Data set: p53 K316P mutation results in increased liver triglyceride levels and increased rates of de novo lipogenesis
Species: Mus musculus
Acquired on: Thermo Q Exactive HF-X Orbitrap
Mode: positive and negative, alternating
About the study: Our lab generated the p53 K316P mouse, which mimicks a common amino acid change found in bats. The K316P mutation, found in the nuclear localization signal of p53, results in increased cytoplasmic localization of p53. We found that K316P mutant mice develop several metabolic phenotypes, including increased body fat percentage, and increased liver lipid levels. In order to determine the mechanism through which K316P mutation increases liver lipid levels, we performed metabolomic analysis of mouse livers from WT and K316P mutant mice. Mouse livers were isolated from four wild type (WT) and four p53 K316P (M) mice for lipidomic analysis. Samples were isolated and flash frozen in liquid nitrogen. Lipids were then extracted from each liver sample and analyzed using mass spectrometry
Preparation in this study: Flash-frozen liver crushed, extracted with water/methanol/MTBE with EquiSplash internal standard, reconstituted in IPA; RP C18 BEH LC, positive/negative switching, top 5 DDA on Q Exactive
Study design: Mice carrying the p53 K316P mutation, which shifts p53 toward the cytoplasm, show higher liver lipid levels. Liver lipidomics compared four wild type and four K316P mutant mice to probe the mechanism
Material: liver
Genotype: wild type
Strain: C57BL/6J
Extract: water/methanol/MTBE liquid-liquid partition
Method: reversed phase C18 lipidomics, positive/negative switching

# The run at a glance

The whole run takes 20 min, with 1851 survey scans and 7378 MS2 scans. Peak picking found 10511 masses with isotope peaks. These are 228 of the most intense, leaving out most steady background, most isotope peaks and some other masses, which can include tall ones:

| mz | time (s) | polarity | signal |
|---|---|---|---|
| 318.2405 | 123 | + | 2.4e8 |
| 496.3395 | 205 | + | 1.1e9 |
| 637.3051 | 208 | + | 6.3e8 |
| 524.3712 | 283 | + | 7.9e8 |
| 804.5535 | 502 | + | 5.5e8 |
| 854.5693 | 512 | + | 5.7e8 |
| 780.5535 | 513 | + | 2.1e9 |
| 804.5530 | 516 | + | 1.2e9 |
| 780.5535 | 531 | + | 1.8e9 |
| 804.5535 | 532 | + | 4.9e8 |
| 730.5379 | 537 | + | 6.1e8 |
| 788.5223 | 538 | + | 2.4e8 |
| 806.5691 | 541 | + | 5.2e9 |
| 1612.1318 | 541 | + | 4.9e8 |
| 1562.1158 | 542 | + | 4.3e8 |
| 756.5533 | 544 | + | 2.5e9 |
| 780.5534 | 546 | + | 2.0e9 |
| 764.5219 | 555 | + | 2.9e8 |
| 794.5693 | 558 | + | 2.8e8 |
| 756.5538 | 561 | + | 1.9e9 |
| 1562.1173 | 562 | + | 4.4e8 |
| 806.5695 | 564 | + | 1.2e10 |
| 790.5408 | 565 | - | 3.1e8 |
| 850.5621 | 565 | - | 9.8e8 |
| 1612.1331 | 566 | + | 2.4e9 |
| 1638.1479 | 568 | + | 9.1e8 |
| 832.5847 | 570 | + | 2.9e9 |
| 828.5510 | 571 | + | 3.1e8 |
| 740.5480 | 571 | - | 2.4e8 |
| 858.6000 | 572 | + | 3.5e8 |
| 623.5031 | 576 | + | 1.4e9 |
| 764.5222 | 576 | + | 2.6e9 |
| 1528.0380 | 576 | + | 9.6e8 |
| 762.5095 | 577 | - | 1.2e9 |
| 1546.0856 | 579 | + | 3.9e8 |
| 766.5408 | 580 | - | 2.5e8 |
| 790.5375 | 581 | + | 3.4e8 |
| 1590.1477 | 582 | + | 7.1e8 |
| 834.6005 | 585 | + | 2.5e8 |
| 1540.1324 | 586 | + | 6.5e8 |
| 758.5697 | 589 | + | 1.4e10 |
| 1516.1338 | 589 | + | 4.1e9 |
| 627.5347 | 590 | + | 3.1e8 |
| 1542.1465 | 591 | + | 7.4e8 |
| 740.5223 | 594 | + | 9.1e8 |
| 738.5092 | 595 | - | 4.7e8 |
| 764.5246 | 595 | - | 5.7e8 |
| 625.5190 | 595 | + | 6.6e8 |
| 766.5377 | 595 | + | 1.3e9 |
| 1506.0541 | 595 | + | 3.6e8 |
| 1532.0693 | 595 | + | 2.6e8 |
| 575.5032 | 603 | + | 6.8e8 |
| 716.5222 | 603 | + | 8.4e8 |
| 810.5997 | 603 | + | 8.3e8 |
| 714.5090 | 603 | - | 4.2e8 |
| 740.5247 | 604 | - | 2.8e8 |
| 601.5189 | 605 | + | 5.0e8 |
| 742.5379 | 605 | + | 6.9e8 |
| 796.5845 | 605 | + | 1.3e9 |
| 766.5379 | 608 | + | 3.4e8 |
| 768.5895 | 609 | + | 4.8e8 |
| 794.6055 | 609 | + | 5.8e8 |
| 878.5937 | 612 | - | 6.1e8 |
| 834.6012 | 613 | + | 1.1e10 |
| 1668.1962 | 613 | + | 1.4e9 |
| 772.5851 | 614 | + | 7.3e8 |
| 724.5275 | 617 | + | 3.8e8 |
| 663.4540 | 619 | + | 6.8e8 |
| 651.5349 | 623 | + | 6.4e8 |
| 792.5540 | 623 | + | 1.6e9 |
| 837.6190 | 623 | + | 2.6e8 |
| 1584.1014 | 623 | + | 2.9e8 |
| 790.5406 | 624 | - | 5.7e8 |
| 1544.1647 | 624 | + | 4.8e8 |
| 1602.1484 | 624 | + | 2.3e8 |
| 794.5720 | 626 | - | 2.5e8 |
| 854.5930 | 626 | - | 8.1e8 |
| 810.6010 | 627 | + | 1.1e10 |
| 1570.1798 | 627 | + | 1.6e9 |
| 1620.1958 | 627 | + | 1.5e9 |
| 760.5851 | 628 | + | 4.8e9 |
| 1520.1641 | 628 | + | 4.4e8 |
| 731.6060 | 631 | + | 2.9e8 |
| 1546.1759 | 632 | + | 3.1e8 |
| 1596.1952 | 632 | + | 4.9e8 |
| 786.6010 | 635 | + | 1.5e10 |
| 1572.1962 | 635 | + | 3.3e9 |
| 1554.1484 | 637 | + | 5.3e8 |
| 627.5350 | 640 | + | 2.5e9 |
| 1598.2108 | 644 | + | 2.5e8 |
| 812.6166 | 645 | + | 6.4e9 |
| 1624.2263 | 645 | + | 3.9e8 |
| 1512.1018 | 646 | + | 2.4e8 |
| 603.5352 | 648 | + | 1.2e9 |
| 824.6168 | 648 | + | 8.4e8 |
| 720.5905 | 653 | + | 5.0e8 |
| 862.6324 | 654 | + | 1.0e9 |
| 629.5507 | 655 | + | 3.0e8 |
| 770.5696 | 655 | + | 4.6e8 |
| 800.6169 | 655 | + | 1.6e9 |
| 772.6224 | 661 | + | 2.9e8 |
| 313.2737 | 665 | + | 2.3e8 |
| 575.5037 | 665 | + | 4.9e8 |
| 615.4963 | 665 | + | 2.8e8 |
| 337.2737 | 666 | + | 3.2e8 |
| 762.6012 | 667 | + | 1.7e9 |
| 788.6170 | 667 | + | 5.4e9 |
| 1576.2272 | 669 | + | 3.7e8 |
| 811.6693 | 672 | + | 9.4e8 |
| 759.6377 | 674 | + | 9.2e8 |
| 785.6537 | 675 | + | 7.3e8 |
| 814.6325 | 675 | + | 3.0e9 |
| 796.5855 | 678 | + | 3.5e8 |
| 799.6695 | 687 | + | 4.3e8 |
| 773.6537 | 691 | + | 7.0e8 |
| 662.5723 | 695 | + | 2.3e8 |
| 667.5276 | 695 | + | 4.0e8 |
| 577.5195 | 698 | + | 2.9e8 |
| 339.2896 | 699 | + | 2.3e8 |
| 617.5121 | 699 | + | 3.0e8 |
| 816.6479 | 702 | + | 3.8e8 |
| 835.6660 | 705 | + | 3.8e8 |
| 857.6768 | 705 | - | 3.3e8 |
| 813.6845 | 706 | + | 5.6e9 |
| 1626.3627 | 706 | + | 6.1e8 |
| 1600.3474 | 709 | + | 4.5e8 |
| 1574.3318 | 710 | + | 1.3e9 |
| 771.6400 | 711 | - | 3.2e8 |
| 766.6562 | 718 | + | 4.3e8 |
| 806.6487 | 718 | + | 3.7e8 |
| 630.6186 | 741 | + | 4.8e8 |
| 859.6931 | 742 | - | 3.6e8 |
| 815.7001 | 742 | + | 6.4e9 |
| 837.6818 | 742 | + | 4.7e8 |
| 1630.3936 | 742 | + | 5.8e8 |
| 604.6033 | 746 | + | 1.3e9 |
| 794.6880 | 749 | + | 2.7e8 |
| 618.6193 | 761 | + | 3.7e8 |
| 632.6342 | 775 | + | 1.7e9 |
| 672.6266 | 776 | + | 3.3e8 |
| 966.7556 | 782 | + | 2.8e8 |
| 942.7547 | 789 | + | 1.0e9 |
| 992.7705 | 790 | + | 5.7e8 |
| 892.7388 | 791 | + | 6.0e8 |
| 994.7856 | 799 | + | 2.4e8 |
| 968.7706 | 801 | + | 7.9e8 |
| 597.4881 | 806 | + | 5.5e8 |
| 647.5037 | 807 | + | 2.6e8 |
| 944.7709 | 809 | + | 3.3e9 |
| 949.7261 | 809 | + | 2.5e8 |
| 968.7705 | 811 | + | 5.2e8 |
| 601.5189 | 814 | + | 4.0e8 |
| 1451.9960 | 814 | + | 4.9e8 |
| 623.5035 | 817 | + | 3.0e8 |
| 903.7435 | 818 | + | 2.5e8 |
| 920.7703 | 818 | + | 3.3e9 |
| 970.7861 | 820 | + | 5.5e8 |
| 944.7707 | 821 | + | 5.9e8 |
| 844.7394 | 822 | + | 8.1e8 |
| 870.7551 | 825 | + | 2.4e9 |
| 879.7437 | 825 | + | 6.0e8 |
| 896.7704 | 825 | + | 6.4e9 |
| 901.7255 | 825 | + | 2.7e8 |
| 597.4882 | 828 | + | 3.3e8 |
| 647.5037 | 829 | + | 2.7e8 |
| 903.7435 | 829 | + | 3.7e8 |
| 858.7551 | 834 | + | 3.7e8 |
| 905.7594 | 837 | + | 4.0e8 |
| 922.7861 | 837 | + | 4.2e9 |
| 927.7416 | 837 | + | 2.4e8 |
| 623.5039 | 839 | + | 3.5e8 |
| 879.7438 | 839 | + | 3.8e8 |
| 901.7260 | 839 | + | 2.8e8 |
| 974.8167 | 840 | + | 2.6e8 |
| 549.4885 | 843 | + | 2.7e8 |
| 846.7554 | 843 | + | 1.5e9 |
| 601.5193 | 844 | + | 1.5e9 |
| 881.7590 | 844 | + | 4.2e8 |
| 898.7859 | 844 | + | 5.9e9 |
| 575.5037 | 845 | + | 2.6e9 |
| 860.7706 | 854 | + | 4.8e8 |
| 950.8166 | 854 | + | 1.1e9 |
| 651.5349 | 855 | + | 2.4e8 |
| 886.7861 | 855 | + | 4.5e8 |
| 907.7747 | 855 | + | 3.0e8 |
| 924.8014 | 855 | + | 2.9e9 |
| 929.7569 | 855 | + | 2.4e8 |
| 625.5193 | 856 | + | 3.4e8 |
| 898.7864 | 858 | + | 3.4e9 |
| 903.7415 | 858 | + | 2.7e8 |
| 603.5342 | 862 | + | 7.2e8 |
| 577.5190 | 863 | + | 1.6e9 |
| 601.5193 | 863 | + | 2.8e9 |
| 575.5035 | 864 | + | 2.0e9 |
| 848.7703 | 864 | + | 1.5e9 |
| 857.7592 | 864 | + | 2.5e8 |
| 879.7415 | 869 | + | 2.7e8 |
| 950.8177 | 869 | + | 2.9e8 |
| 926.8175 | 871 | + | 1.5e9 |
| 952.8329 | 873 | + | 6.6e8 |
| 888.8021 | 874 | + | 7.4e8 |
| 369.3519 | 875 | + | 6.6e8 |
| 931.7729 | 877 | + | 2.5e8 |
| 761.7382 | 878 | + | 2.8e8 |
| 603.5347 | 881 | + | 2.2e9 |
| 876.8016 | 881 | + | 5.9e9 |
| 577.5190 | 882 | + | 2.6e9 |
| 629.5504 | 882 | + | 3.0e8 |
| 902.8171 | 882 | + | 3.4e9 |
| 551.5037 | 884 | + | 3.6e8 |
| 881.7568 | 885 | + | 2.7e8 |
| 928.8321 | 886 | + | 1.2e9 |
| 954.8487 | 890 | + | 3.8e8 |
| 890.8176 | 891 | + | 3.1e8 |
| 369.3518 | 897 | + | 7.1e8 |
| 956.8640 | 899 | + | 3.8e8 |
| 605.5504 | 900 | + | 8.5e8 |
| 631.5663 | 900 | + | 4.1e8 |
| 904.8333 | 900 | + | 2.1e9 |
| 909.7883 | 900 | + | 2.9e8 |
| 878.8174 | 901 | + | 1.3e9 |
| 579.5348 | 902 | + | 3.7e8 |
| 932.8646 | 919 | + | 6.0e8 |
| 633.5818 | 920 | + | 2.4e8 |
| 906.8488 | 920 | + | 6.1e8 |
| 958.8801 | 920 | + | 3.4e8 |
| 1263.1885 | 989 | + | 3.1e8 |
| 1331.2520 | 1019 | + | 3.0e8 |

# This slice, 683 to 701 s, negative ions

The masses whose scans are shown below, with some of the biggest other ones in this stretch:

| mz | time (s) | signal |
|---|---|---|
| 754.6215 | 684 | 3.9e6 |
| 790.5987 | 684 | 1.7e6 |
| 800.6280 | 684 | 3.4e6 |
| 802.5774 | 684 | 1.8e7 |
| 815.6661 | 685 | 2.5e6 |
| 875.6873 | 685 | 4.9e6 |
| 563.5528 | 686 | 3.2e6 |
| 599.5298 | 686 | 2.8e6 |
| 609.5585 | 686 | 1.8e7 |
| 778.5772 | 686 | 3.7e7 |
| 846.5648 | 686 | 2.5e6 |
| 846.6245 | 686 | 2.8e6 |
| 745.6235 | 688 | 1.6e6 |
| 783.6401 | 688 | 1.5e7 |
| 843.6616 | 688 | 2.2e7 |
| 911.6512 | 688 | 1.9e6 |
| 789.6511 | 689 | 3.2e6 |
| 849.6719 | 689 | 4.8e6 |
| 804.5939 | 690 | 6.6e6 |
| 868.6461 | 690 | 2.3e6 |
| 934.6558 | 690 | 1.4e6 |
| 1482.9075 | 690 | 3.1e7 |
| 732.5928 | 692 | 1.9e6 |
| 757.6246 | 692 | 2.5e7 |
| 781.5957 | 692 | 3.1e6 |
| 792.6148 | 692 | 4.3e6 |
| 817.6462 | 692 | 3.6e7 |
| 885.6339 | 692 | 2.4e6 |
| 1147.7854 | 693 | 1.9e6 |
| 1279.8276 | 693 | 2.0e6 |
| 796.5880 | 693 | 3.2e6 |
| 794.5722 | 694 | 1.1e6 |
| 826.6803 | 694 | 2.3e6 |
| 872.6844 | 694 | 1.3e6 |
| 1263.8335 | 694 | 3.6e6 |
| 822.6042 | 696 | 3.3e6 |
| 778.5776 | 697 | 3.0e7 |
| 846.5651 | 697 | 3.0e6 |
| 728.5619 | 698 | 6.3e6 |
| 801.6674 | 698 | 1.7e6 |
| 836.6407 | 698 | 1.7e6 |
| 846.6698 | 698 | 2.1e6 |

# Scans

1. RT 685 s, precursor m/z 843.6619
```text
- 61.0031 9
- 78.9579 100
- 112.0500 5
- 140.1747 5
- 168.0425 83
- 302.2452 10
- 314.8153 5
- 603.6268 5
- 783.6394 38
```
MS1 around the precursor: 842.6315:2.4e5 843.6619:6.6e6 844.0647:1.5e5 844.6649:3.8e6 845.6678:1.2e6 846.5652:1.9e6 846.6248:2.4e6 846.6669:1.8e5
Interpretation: SM 41:2;O2, C46H91N2O6P, [M+HCOO]-; sphingomyelin by its class-specific fragments.
Peak formulas, by exact mass:
168.0425 C8H8O4-•
783.6394 C45H88N2O6P- (C2H4O2 lost)

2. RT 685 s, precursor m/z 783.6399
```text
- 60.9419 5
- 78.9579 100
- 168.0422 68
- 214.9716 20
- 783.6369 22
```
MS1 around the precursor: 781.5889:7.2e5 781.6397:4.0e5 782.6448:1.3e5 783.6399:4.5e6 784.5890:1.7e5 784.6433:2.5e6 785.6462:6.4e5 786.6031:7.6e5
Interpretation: Comes out with scan 1, whose fragments include this mass, so it may be a piece broken off in the ion source. Going by this scan only: Best ion formula, uncertain: C45H88N2O6P-. This ion alone may not settle the call.

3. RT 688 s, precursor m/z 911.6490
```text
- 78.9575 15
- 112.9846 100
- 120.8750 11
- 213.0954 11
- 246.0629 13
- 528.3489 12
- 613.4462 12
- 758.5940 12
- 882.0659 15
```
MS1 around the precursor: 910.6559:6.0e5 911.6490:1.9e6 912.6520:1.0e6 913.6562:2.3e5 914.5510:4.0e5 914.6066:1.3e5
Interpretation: Appears at about the same time as scan 1, and together they fit one molecule, C46H91N2O6P, as [M+HCOO]- there and [M+HCOO+HCOONa]- here. So this ion is probably C48H93N2NaO10P-.

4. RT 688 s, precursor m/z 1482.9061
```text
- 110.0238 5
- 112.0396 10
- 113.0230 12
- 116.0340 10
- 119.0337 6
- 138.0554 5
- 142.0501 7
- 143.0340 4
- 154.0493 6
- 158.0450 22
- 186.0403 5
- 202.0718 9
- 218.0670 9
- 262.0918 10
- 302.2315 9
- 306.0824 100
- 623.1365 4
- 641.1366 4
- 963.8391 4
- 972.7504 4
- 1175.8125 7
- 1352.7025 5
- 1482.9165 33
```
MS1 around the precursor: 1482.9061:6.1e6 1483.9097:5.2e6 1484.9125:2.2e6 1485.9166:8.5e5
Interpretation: Best ion formula, uncertain: C73H132N3O27-. (p = 0.71). Likely class: Sphingolipids. A better scan would help confirm this.
Structure candidates for C73H133N3O27 [M-H]-, most likely first:
CCCCCCCCCCCCCC=CC(O)C(COC1OC(CO)C(OC2OC(CO)C(OC3OC(CO)C(O)C(O)C3NC(C)=O)C(OC3(C(=O)O)CC(O)C(NC(=O)CO)C(C(O)C(O)CO)O3)C2O)C(O)C1O)NC(=O)CCCCCCCCCCCCCCCCCCCCCCC: 0.14
GM2 t18:0/24:1, CCCCCCCCC=CCCCCCCCCCCCCCC(=O)NC(COC1OC(CO)C(OC2OC(CO)C(OC3OC(CO)C(O)C(O)C3NC(C)=O)C(OC3(C(=O)O)CC(O)C(NC(C)=O)C(C(O)C(O)CO)O3)C2O)C(O)C1O)C(O)C(O)CCCCCCCCCCCCCC: 0.03
none of these: 0.83
Peak formulas, by exact mass:
113.0230 C3H3N3O2-•
218.0670 C8H12NO6-
1175.8125 C63H115O19-
1482.9165 C73H132N3O27- precursor

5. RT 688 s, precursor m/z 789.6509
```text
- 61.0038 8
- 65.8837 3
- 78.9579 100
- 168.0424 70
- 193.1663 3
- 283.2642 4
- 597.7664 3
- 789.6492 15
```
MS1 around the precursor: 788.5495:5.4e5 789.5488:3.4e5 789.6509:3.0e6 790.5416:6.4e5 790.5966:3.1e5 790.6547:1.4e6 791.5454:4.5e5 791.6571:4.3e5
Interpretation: Best ion formula, uncertain: C44H90N2O7P-. This ion alone may not settle the call.

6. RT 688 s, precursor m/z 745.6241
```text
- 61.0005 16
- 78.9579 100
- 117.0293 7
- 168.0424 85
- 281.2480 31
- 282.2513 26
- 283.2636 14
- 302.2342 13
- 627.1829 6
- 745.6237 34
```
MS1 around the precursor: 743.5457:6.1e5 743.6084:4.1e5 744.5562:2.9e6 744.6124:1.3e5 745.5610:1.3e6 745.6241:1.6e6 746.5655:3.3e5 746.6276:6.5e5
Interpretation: Best ion formula, uncertain: C42H86N2O6P-. This ion alone may not settle the call.

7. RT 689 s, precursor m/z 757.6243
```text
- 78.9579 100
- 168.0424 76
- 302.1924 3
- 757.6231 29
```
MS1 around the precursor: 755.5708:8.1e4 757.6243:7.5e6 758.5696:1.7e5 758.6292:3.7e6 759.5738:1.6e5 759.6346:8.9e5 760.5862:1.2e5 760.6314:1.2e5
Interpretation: Best ion formula, uncertain: C43H86N2O6P-. This ion alone may not settle the call.

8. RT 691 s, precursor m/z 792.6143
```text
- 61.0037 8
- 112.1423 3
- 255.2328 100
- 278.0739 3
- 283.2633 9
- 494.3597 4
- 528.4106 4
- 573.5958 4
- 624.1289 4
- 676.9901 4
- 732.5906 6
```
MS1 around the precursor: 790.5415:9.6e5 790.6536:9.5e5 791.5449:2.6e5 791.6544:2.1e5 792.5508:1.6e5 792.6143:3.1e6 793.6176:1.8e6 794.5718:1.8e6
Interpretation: Probably PE O-36:0, C41H84NO7P, as [M+CH3COO]-. This ion alone may not settle the call. (p = 0.72).
Peak formulas, by exact mass:
255.2328 C16H31O2-
732.5906 C41H83NO7P- (C2H4O2 lost)

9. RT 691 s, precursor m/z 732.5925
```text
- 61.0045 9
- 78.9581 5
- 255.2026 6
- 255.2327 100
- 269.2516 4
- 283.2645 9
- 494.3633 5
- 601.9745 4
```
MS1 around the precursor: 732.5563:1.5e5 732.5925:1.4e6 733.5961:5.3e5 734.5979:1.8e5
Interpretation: Appears at about the same time as scan 8, and together they fit one molecule, C41H84NO7P, as [M+CH3COO]- there and [M-H]- here. [M-H]- of PE O-36:0, C41H84NO7P. (p = 0.92).
Peak formulas, by exact mass:
255.2327 C16H31O2-
283.2645 C18H35O2-
494.3633 C25H53NO6P-

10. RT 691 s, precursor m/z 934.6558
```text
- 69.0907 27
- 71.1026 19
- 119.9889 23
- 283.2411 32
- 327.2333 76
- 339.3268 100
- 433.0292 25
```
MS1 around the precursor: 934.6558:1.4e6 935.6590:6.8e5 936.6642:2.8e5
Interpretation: Best ion formula, uncertain: C53H93NO10P-. (p = 0.72). Likely class: Glycerophospholipids.
Peak formulas, by exact mass:
339.3268 C22H43O2-

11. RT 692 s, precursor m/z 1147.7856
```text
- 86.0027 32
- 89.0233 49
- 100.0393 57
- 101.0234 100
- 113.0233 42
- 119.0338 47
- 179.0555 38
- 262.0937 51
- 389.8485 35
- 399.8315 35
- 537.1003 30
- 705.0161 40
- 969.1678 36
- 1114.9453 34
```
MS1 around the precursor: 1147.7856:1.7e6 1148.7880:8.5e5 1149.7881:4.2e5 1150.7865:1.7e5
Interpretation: Best ion formula, uncertain: C60H111N2O18-.

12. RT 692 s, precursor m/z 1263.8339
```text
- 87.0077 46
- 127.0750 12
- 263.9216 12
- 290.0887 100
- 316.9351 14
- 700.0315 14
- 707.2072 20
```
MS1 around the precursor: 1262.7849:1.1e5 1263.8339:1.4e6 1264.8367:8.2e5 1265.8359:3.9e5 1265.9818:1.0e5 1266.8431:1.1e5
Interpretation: [M-H]- of C65H120N2O21; a weak lead is GM3 d20:1/22:0, CCCCCCCCCCCCCCCC=CC(O)C(COC1OC(CO)C(OC2OC(CO)C(O)C(OC3(C(=O)O)CC(O)C(NC(C)=O)C(C(O)C(O)CO)O3)C2O)C(O)C1O)NC(=O)CCCCCCCCCCCCCCCCCCCCC or something close to it.

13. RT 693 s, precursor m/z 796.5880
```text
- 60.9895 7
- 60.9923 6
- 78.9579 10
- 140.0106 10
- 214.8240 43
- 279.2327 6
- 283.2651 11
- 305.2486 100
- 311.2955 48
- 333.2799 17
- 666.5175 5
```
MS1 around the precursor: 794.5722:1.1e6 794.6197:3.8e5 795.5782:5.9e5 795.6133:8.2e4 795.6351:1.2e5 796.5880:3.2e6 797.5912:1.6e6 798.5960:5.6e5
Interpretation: Likely formula C45H84NO8P ([M-H]-, ion C45H83NO8P-). (p = 0.91). Likely class: Glycerophospholipids.
Peak formulas, by exact mass:
279.2327 C18H31O2-
283.2651 C18H35O2-
305.2486 C20H33O2-
311.2955 C20H39O2-
333.2799 C22H37O2-

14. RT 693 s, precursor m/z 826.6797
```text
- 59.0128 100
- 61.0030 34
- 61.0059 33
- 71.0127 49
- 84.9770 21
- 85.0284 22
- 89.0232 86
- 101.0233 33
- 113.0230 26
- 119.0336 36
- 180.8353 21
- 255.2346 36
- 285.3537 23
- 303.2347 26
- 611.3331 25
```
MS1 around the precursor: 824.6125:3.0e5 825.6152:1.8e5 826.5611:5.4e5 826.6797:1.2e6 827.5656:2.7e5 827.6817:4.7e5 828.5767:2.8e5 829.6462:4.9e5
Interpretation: Best ion formula, uncertain: C48H92NO9-. This ion alone may not settle the call.

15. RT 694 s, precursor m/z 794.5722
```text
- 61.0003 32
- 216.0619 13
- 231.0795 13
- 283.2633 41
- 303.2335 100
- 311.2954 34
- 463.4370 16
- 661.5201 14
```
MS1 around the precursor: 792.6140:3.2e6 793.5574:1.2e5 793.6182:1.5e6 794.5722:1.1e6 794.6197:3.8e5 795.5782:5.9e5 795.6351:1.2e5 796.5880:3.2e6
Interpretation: Likely formula C45H82NO8P ([M-H]-, ion C45H81NO8P-). (p = 0.86). Likely class: Glycerophospholipids.
Peak formulas, by exact mass:
231.0795 C10H16O4P-
303.2335 C20H31O2-
311.2954 C20H39O2-

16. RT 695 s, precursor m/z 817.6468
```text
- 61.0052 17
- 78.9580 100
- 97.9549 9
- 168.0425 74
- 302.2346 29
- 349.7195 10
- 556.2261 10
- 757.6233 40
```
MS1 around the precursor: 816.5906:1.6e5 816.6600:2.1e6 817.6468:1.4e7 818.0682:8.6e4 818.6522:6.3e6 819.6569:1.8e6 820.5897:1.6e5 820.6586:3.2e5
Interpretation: Level 3: SM 39:1;O2 | C44H89N2O6P | [M+HCOO]-.
Peak formulas, by exact mass:
168.0425 C8H8O4-•
302.2346 C16H32NO4-
757.6233 C43H86N2O6P- (C2H4O2 lost)

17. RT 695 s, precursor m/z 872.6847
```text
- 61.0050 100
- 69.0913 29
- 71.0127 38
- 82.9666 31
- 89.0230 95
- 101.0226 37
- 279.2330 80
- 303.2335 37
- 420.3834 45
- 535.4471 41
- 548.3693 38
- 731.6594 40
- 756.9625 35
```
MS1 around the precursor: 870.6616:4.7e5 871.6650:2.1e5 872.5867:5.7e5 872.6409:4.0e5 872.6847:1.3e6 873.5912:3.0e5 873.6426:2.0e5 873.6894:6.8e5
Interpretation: Best ion formula, uncertain: C49H94NO11-.

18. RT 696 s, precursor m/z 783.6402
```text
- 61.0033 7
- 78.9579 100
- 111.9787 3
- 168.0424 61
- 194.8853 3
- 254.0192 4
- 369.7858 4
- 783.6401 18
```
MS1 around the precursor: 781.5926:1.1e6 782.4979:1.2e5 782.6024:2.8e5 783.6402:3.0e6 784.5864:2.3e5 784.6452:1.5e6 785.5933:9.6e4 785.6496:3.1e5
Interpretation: Elutes with scan 1, whose fragments include this mass, so it may be a piece formed before the scan. From this scan alone: Best ion formula, uncertain: C45H88N2O6P-.

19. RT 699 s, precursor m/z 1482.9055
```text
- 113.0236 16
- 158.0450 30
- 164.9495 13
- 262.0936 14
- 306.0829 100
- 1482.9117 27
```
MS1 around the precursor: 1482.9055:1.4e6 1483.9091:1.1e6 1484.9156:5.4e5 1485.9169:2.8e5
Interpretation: [M-H]- of C73H133N3O27; a weak lead is CCCCCCCCCCCCCC=CC(O)C(COC1OC(CO)C(OC2OC(CO)C(OC3OC(CO)C(O)C(O)C3NC(C)=O)C(OC3(C(=O)O)CC(O)C(NC(=O)CO)C(C(O)C(O)CO)O3)C2O)C(O)C1O)NC(=O)CCCCCCCCCCCCCCCCCCCCCCC or something close to it. A better scan would help confirm this. (p = 0.51).
Structure candidates for C73H133N3O27 [M-H]-, most likely first:
CCCCCCCCCCCCCC=CC(O)C(COC1OC(CO)C(OC2OC(CO)C(OC3OC(CO)C(O)C(O)C3NC(C)=O)C(OC3(C(=O)O)CC(O)C(NC(=O)CO)C(C(O)C(O)CO)O3)C2O)C(O)C1O)NC(=O)CCCCCCCCCCCCCCCCCCCCCCC: 0.14
none of these: 0.86
Peak formulas, by exact mass:
113.0236 C3H3N3O2-•
262.0936 C10H16NO7-
306.0829 C11H16NO9-
1482.9117 C73H132N3O27- precursor

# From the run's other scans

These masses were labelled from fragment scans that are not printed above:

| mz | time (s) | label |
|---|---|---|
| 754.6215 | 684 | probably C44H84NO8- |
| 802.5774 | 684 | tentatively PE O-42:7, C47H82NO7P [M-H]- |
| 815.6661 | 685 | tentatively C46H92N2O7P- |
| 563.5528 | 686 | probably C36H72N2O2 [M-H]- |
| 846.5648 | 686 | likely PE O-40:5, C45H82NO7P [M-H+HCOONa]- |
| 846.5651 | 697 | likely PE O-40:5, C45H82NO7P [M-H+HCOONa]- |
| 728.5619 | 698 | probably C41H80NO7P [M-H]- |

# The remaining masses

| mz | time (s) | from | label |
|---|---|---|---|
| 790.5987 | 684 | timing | probably [M+Cl]- of the molecule that gives 754.6215 (C44H85NO8) |
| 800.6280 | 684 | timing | probably [M+HCOO]- of the molecule that gives 754.6215 (C44H85NO8) |
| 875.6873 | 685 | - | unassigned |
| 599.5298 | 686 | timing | probably [M+Cl]- of the molecule that gives 563.5528 (C36H72N2O2) |
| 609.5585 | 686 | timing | probably [M+HCOO]- of the molecule that gives 563.5528 (C36H72N2O2) |
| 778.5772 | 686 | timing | probably [M-H]- of the molecule that gives 846.5648 (likely PE O-40:5) |
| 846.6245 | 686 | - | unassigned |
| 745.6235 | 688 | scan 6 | tentatively C42H86N2O6P- |
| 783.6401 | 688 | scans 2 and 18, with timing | C45H88N2O6P-, probably an in-source fragment of the molecule that gives 843.6616 (SM 41:2;O2) |
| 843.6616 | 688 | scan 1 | SM 41:2;O2, C46H91N2O6P [M+HCOO]- |
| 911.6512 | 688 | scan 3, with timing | probably [M+HCOO+HCOONa]- of the molecule that gives 843.6616 (SM 41:2;O2) |
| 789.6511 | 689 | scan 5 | tentatively C44H90N2O7P- |
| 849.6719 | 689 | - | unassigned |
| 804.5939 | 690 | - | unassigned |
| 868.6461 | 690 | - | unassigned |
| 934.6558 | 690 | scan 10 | tentatively C53H93NO10P- |
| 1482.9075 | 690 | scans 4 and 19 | tentatively CCCCCCCCCCCCCC=CC(O)C(COC1OC(CO)C(OC2OC(CO)C(OC3OC(CO)C(O)C(O)C3NC(C)=O)C(OC3(C(=O)O)CC(O)C(NC(=O)CO)C(C(O)C(O)CO)O3)C2O)C(O)C1O)NC(=O)CCCCCCCCCCCCCCCCCCCCCCC or an isomer, C73H133N3O27 [M-H]- |
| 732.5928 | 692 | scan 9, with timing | probably [M-H]- of the molecule that gives 792.6148 (likely PE O-36:0) |
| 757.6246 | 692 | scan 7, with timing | C43H86N2O6P-, probably an in-source fragment of the molecule that gives 817.6462 (SM 39:1;O2) |
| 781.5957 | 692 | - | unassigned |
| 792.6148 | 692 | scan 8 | likely PE O-36:0, C41H84NO7P [M+CH3COO]- |
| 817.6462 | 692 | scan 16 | SM 39:1;O2, C44H89N2O6P [M+HCOO]- |
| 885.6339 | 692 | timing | probably [M+HCOO+HCOONa]- of the molecule that gives 817.6462 (SM 39:1;O2) |
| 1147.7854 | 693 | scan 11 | tentatively C60H111N2O18- |
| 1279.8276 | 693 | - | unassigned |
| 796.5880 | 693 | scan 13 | probably C45H84NO8P [M-H]- |
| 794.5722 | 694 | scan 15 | probably C45H82NO8P [M-H]- |
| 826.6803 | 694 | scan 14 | tentatively C48H92NO9- |
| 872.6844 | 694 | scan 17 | tentatively C49H94NO11- |
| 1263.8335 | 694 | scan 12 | tentatively GM3 d20:1/22:0 or an isomer, C65H120N2O21 [M-H]- |
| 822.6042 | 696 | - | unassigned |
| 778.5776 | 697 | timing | probably [M-H]- of the molecule that gives 846.5651 (likely PE O-40:5) |
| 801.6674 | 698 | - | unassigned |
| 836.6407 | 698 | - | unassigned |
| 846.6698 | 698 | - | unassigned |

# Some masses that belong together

- At 684 s, 3 masses probably come from one molecule, C44H85NO8: 754.6215 [M-H]-, 800.6280 [M+HCOO]- and 790.5987 [M+Cl]-.
- At 686 s, 2 masses probably come from one molecule, likely PE O-40:5 (C45H82NO7P): 846.5648 [M-H+HCOONa]- and 778.5772 [M-H]-.
- At 686 s, 3 masses probably come from one molecule, C36H72N2O2: 563.5528 [M-H]-, 609.5585 [M+HCOO]- and 599.5298 [M+Cl]-.
- At 688 s, 3 masses probably come from one molecule, SM 41:2;O2 (C46H91N2O6P): 843.6616 [M+HCOO]-, 911.6512 [M+HCOO+HCOONa]- and 783.6401 fragment.
- At 692 s, 3 masses probably come from one molecule, SM 39:1;O2 (C44H89N2O6P): 817.6462 [M+HCOO]-, 885.6339 [M+HCOO+HCOONa]- and 757.6246 fragment.
- At 692 s, 2 masses probably come from one molecule, likely PE O-36:0 (C41H84NO7P): 792.6148 [M+CH3COO]- and 732.5928 [M-H]-.
- At 697 s, 2 masses probably come from one molecule, likely PE O-40:5 (C45H82NO7P): 846.5651 [M-H+HCOONa]- and 778.5776 [M-H]-.